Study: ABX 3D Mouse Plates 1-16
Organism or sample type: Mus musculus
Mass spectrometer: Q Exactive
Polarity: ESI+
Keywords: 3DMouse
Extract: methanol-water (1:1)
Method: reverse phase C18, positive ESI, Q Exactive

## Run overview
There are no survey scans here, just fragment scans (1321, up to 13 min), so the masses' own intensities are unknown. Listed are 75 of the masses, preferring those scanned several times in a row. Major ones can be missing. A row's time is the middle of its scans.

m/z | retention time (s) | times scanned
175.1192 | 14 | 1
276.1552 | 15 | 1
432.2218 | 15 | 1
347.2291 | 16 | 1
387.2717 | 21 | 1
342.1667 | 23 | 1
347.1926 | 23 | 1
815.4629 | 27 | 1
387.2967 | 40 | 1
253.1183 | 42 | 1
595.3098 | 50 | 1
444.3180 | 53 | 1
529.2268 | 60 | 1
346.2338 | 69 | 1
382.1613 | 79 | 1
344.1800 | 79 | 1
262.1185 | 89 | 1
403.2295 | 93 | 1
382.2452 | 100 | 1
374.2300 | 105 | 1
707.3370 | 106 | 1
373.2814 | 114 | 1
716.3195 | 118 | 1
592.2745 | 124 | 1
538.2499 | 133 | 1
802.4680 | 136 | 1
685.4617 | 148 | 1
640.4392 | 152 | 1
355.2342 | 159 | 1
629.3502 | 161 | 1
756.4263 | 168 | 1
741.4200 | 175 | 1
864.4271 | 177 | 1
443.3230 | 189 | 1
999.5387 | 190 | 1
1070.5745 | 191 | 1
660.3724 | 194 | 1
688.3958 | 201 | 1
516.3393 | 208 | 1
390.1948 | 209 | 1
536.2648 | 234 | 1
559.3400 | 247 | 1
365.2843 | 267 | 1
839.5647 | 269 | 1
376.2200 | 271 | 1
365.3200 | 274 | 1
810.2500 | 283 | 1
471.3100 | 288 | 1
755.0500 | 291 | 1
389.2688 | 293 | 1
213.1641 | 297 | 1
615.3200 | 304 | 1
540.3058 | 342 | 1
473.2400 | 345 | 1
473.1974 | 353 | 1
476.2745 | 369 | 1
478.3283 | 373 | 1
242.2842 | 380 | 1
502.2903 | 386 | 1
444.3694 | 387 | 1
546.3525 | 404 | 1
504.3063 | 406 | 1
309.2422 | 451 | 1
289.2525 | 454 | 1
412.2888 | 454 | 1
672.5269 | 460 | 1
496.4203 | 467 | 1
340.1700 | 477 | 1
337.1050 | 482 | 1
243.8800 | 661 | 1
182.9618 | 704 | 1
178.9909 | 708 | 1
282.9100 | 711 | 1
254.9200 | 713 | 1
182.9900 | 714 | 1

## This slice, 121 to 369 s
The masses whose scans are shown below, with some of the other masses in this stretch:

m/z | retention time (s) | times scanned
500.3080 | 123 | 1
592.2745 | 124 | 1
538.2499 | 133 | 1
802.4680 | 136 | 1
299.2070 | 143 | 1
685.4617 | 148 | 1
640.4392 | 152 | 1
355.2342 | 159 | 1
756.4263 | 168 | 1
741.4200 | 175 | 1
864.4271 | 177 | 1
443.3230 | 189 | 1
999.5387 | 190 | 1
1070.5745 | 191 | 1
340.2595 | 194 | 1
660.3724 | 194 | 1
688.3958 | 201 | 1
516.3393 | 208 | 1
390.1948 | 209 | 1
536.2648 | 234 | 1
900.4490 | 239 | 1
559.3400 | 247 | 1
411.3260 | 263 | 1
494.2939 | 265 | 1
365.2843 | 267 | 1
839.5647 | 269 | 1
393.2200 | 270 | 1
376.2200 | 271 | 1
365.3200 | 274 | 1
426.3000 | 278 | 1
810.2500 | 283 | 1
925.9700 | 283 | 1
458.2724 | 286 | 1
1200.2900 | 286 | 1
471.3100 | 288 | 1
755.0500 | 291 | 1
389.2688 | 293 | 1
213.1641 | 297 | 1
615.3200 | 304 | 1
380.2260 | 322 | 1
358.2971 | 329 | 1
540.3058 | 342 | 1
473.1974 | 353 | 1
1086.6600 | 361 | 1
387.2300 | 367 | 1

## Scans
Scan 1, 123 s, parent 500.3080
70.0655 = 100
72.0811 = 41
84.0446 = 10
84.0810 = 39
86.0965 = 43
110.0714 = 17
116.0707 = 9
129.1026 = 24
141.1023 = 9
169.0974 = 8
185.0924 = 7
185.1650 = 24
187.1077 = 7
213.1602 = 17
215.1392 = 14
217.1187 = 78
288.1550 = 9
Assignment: C23H42N5O7+; most likely C23H41N5O7 as [M+H]+. No structure assigned.
Peaks: 70.0655 = C4H8N+; 72.0811 = C4H10N+; 84.0446 = C4H6NO+; 84.0810 = C5H10N+; 86.0965 = C5H12N+; 110.0714 = C5H8N3+; 116.0707 = C5H10NO2+; 141.1023 = C7H13N2O+; 169.0974 = C8H13N2O2+; 185.0924 = C8H13N2O3+; 185.1650 = C10H21N2O+; 187.1077 = C8H15N2O3+; 213.1602 = C11H21N2O2+; 215.1392 = C10H19N2O3+; 217.1187 = C9H17N2O4+; 288.1550 = C12H22N3O5+

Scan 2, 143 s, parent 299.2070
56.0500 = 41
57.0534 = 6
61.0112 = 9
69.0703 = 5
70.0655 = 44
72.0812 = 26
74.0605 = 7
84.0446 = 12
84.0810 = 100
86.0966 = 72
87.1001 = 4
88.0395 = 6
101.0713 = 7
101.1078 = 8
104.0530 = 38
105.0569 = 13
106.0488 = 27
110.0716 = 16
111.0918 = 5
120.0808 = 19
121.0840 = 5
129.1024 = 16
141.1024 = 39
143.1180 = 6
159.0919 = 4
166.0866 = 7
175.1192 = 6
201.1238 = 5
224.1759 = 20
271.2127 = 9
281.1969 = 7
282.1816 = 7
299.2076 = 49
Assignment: Ion formula probably C14H27N4O3+.
Peaks: 56.0500 = C3H6N+; 69.0703 = C5H9+; 70.0655 = C4H8N+; 72.0812 = C4H10N+; 74.0605 = C3H8NO+; 84.0446 = C4H6NO+; 84.0810 = C5H10N+; 86.0966 = C5H12N+; 88.0395 = C3H6NO2+; 101.0713 = C4H9N2O+ (C10H18N2O2 lost); 101.1078 = C5H13N2+ (C9H14N2O3 lost); 110.0716 = C5H8N3+ (C9H19NO3 lost); 111.0918 = C6H11N2+ (C8H16N2O3 lost); 120.0808 = C8H10N+ (C6H17N3O3 lost); 141.1024 = C7H13N2O+ (C7H14N2O2 lost); 143.1180 = C7H15N2O+ (C7H12N2O2 lost); 159.0919 = C10H11N2+; 166.0866 = C9H12NO2+ (C5H15N3O lost); 175.1192 = C6H15N4O2+ (C8H12O lost); 201.1238 = C9H17N2O3+ (C5H10N2 lost); 224.1759 = C12H22N3O+ (C2H5NO2 lost); 271.2127 = C13H27N4O2+ (CO lost); 281.1969 = C14H25N4O2+ (H2O lost); 282.1816 = C14H24N3O3+ (NH3 lost); 299.2076 = precursor

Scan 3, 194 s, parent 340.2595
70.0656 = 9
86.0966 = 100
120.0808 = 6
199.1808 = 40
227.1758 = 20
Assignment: Composition C18H34N3O3+; not identified further. This ion alone may not settle the call.
Peaks: 70.0656 = C4H8N+; 86.0966 = C5H12N+; 120.0808 = C8H10N+; 199.1808 = C11H23N2O+ (C7H11NO2 lost); 227.1758 = C12H23N2O2+ (C6H11NO lost)

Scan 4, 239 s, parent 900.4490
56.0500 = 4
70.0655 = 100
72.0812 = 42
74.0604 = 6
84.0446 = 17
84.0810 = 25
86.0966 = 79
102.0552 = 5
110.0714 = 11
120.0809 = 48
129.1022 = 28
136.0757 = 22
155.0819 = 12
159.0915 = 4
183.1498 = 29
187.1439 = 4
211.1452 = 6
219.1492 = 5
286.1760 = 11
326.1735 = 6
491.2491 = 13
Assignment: C47H62N7O11+; most likely C47H61N7O11 as [M+H]+. No structure assigned.
Peaks: 56.0500 = C3H6N+; 70.0655 = C4H8N+; 72.0812 = C4H10N+; 74.0604 = C3H8NO+; 84.0446 = C4H6NO+; 84.0810 = C5H10N+; 86.0966 = C5H12N+; 102.0552 = C4H8NO2+; 110.0714 = C5H8N3+; 120.0809 = C8H10N+; 136.0757 = C8H10NO+; 155.0819 = C7H11N2O2+; 159.0915 = C10H11N2+; 183.1498 = C10H19N2O+; 187.1439 = C9H19N2O2+; 211.1452 = C11H19N2O2+; 219.1492 = C13H19N2O+; 286.1760 = C13H24N3O4+; 326.1735 = C16H20N7O+

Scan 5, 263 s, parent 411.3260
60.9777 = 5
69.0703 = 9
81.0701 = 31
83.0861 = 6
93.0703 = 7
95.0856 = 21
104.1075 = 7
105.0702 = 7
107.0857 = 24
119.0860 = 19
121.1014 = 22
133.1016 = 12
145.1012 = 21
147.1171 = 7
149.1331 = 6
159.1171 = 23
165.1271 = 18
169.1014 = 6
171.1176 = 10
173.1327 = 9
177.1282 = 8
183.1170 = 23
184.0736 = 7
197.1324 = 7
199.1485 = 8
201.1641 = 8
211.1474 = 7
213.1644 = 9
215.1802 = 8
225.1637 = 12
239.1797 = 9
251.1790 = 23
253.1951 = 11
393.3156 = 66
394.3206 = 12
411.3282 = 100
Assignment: Composition C28H43O2+; not identified further.
Peaks: 69.0703 = C5H9+; 81.0701 = C6H9+; 83.0861 = C6H11+; 93.0703 = C7H9+; 95.0856 = C7H11+; 105.0702 = C8H9+; 107.0857 = C8H11+; 119.0860 = C9H11+; 121.1014 = C9H13+; 133.1016 = C10H13+; 145.1012 = C11H13+; 147.1171 = C11H15+; 149.1331 = C11H17+; 159.1171 = C12H15+; 165.1271 = C11H17O+; 169.1014 = C13H13+; 171.1176 = C13H15+; 173.1327 = C13H17+; 177.1282 = C12H17O+; 183.1170 = C14H15+; 197.1324 = C15H17+; 199.1485 = C15H19+; 201.1641 = C15H21+; 213.1644 = C16H21+ (C12H22O2 lost); 215.1802 = C16H23+ (C12H20O2 lost); 225.1637 = C17H21+ (C11H22O2 lost); 239.1797 = C18H23+ (C10H20O2 lost); 251.1790 = C19H23+ (C9H20O2 lost); 253.1951 = C19H25+ (C9H18O2 lost); 393.3156 = C28H41O+ (H2O lost); 411.3282 = precursor

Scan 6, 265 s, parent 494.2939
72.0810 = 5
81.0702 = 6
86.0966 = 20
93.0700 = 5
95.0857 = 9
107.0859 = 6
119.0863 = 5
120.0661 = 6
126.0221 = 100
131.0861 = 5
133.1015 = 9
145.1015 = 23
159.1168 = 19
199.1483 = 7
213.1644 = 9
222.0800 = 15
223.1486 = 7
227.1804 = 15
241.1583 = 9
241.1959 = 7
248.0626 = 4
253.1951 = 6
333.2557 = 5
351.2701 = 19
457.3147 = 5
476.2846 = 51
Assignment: C27H44NO5S+; most likely C27H47NO7S as [M+H-2H2O]+. No structure assigned.
Peaks: 72.0810 = C4H10N+; 81.0702 = C6H9+; 86.0966 = C5H12N+; 93.0700 = C7H9+; 95.0857 = C7H11+; 107.0859 = C8H11+; 119.0863 = C9H11+; 120.0661 = C4H10NO3+; 126.0221 = C2H8NO3S+; 131.0861 = C10H11+; 133.1015 = C10H13+; 145.1015 = C11H13+; 159.1168 = C12H15+; 199.1483 = C15H19+; 213.1644 = C16H21+; 222.0800 = C8H16NO4S+; 223.1486 = C17H19+; 227.1804 = C17H23+; 241.1583 = C17H21O+; 241.1959 = C18H25+; 253.1951 = C19H25+; 351.2701 = C25H35O+; 476.2846 = C27H42NO4S+ (H2O lost)
Candidates, with the chance of each: CC(CCCC(=O)NCCS(=O)(=O)O)C1CCC2C3C(O)CC4CC(O)CCC4(C)C3CC(O)C12C as [M+H-2H2O]+ (in silico), p=0.15; CC(C1CC1C(=O)NCCS(=O)(=O)O)C1CCC2C3C(O)CC4CC(O)CCC4(C)C3CCC12C as [M+H-H2O]+, p=0.13; none of these, p=0.72

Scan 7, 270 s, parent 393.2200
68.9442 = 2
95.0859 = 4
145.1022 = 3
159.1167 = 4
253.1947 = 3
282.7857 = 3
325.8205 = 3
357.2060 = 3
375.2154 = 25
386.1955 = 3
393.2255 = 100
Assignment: Low-mass fragments fit 159.1167 C12H15+, 95.0859 C7H11+. No confident formula. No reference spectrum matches.

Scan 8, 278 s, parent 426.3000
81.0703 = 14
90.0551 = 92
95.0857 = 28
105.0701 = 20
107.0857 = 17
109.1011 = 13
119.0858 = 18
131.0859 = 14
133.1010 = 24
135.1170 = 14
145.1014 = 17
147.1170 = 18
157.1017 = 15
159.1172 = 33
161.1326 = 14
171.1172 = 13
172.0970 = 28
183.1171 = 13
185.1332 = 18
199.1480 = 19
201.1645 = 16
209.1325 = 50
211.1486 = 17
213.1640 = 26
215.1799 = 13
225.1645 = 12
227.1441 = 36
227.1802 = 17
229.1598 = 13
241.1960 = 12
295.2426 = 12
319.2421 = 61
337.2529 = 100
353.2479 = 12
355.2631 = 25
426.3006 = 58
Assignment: C27H40NO3+; most likely C27H43NO5 as [M+H-2H2O]+. No structure assigned.
Peaks: 81.0703 = C6H9+; 90.0551 = C3H8NO2+; 95.0857 = C7H11+; 105.0701 = C8H9+; 107.0857 = C8H11+; 109.1011 = C8H13+; 119.0858 = C9H11+; 131.0859 = C10H11+; 133.1010 = C10H13+; 135.1170 = C10H15+; 145.1014 = C11H13+; 147.1170 = C11H15+; 157.1017 = C12H13+; 159.1172 = C12H15+; 161.1326 = C12H17+; 171.1172 = C13H15+; 172.0970 = C8H14NO3+; 183.1171 = C14H15+; 185.1332 = C14H17+; 199.1480 = C15H19+; 201.1645 = C15H21+; 209.1325 = C16H17+; 211.1486 = C16H19+; 213.1640 = C16H21+; 215.1799 = C16H23+; 225.1645 = C17H21+; 227.1441 = C16H19O+ (C11H21NO2 lost); 227.1802 = C17H23+ (C10H17NO3 lost); 229.1598 = C16H21O+ (C11H19NO2 lost); 241.1960 = C18H25+ (C9H15NO3 lost); 295.2426 = C22H31+ (C5H9NO3 lost); 319.2421 = C24H31+ (C3H9NO3 lost); 337.2529 = C24H33O+ (C3H7NO2 lost); 353.2479 = C24H33O2+ (C3H7NO lost); 355.2631 = C24H35O2+ (C3H5NO lost); 426.3006 = precursor

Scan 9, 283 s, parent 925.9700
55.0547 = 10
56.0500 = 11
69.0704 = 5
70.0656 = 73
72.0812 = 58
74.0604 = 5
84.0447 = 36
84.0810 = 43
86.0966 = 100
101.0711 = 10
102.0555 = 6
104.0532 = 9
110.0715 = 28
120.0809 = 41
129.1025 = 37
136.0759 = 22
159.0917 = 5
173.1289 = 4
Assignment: Low-mass fragments fit 136.0759 C8H10NO+, 120.0809 C8H10N+, 110.0715 C5H8N3+, 102.0555 C4H8NO2+, 101.0711 C4H9N2O+, 86.0966 C5H12N+, 84.0810 C5H10N+, 84.0447 C4H6NO+, 74.0604 C3H8NO+, 72.0812 C4H10N+, 70.0656 C4H8N+, 56.0500 C3H6N+, 55.0547 C4H7+. Possible markers: 136.0759 (tyrosine immonium), 120.0809 (phenylalanine immonium), 110.0715 (histidine immonium). No confident formula. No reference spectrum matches.

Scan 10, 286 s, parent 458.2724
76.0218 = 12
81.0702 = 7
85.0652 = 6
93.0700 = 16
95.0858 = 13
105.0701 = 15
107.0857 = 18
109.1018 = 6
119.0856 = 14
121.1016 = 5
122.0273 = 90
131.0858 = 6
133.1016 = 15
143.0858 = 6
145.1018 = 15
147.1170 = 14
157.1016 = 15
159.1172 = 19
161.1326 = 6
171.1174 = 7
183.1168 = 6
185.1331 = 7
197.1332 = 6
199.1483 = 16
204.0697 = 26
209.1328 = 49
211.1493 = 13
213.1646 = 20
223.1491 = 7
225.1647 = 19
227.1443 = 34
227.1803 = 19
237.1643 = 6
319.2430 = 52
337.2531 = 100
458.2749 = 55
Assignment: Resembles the [M+H-2H2O]+ spectrum of Cys-UDCA (CC(CCC(=O)NC(CS)C(=O)O)C1CCC2C3C(O)CC4CC(O)CCC4(C)C3CCC12C, m/z 460.2880); the precursor differs by -H2. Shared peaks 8, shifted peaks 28. Ion formula C27H40NO3S+. Treat the relationship as a lead only.
Peaks: 105.0701 = C8H9+; 107.0857 = C8H11+; 109.1018 = C8H13+; 119.0856 = C9H11+; 121.1016 = C9H13+; 122.0273 = C3H8NO2S+; 131.0858 = C10H11+; 133.1016 = C10H13+; 143.0858 = C11H11+; 145.1018 = C11H13+; 147.1170 = C11H15+; 157.1016 = C12H13+; 159.1172 = C12H15+; 161.1326 = C12H17+; 171.1174 = C13H15+; 183.1168 = C14H15+; 185.1331 = C14H17+; 197.1332 = C15H17+; 199.1483 = C15H19+; 204.0697 = C8H14NO3S+; 209.1328 = C16H17+; 211.1493 = C16H19+; 213.1646 = C16H21+; 223.1491 = C17H19+; 225.1647 = C17H21+; 227.1443 = C16H19O+; 227.1803 = C17H23+; 237.1643 = C18H21+; 319.2430 = C24H31+ (C3H9NO3S lost); 337.2531 = C24H33O+ (C3H7NO2S lost); 458.2749 = precursor

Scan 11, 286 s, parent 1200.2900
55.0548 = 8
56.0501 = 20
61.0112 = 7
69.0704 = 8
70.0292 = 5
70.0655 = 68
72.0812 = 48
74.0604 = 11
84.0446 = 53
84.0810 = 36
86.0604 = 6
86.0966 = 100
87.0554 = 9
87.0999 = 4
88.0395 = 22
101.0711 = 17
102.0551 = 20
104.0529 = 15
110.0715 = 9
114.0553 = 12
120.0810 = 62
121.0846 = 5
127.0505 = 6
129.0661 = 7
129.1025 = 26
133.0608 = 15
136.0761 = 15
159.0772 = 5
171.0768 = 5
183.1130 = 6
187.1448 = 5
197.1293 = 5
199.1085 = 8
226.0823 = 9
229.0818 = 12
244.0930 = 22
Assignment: Low-mass fragments fit 159.0772 C6H11N2O3+, 136.0761 C8H10NO+, 129.0661 C5H9N2O2+, 127.0505 C5H7N2O2+, 120.0810 C8H10N+, 114.0553 C5H8NO2+, 110.0715 C5H8N3+, 102.0551 C4H8NO2+, 101.0711 C4H9N2O+, 88.0395 C3H6NO2+, 87.0554 C3H7N2O+, 86.0966 C5H12N+, 86.0604 C4H8NO+, 84.0810 C5H10N+, 84.0446 C4H6NO+, 74.0604 C3H8NO+, 72.0812 C4H10N+, 70.0655 C4H8N+, 70.0292 C3H4NO+, 69.0704 C5H9+, 56.0501 C3H6N+, 55.0548 C4H7+. Possible markers: 120.0810 (phenylalanine immonium), 86.0966 (leucine or isoleucine immonium), 84.0810 (lysine or pipecolate immonium). No confident formula. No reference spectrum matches.

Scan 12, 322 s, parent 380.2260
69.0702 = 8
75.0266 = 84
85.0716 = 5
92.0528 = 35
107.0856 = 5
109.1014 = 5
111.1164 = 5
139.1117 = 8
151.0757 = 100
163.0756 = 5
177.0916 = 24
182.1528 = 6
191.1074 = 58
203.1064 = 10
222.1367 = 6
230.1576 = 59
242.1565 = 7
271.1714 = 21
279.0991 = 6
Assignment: C21H34NO3S+; most likely C21H33NO3S as [M+H]+. No structure assigned.
Peaks: 69.0702 = C5H9+; 75.0266 = C3H7S+; 92.0528 = C3H10NS+; 107.0856 = C8H11+; 109.1014 = C8H13+; 111.1164 = C8H15+; 139.1117 = C9H15O+; 151.0757 = C9H11O2+; 163.0756 = C10H11O2+; 177.0916 = C11H13O2+; 191.1074 = C12H15O2+ (C9H19NOS lost); 203.1064 = C13H15O2+ (C8H19NOS lost); 230.1576 = C12H24NOS+ (C9H10O2 lost)
Candidates for C21H33NO3S [M+H]+, with the chance of each: CSCCNC(=O)C(C)CCCC1(C)CCc2cc(O)c(C)c(C)c2O1 (in silico), p=0.21; none of these, p=0.79

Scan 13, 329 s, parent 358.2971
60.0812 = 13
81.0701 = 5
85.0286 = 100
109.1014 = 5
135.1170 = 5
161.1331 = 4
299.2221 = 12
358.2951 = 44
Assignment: Composition C20H40NO4+; not identified further. Likely class: Fatty Acyls.
Peaks: 60.0812 = C3H10N+; 81.0701 = C6H9+; 85.0286 = C4H5O2+; 109.1014 = C8H13+; 135.1170 = C10H15+; 161.1331 = C12H17+; 299.2221 = C17H31O4+ (C3H9N lost); 358.2951 = precursor

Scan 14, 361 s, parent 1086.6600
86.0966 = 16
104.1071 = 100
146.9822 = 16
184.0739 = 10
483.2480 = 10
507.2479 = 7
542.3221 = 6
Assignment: Low-mass fragments fit 104.1071 C5H14NO+, 86.0966 C5H12N+. Possible markers: 104.1071 (choline). No confident formula. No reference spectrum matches.

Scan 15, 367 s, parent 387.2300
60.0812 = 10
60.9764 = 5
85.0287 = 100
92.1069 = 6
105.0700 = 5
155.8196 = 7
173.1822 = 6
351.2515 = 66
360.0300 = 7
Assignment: Low-mass fragments fit 105.0700 C8H9+, 85.0287 C4H5O2+, 60.0812 C3H10N+. Possible markers: 85.0287 (the acylcarnitine marker). No confident formula. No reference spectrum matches.

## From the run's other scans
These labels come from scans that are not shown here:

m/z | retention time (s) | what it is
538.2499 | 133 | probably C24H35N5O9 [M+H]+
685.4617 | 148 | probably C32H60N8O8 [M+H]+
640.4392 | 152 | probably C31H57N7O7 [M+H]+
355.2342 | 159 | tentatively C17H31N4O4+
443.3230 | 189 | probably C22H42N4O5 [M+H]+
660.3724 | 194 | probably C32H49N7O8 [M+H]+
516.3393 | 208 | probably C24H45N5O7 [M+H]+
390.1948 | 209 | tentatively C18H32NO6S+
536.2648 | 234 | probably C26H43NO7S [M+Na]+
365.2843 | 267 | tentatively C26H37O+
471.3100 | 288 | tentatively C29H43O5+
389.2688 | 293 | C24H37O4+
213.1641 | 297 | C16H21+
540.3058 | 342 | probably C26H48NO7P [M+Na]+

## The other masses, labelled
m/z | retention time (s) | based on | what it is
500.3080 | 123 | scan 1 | probably C23H41N5O7 [M+H]+
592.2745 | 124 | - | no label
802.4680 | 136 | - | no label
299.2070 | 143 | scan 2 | tentatively C14H27N4O3+
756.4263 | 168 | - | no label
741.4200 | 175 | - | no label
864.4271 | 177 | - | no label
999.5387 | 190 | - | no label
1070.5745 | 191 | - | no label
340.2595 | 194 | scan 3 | probably C18H34N3O3+
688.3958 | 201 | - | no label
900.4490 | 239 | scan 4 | probably C47H61N7O11 [M+H]+
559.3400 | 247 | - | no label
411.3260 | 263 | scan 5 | C28H43O2+
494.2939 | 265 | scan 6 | probably C27H47NO7S [M+H-2H2O]+
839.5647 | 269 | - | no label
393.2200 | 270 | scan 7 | no label
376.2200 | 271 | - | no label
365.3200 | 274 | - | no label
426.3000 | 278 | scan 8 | probably C27H43NO5 [M+H-2H2O]+
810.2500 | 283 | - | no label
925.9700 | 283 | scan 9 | no label
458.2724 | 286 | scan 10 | C27H40NO3S+
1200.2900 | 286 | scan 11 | no label
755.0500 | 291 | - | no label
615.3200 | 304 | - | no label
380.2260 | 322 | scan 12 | probably C21H33NO3S [M+H]+
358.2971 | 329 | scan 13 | C20H40NO4+
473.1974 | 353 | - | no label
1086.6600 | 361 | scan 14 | no label
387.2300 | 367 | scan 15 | no label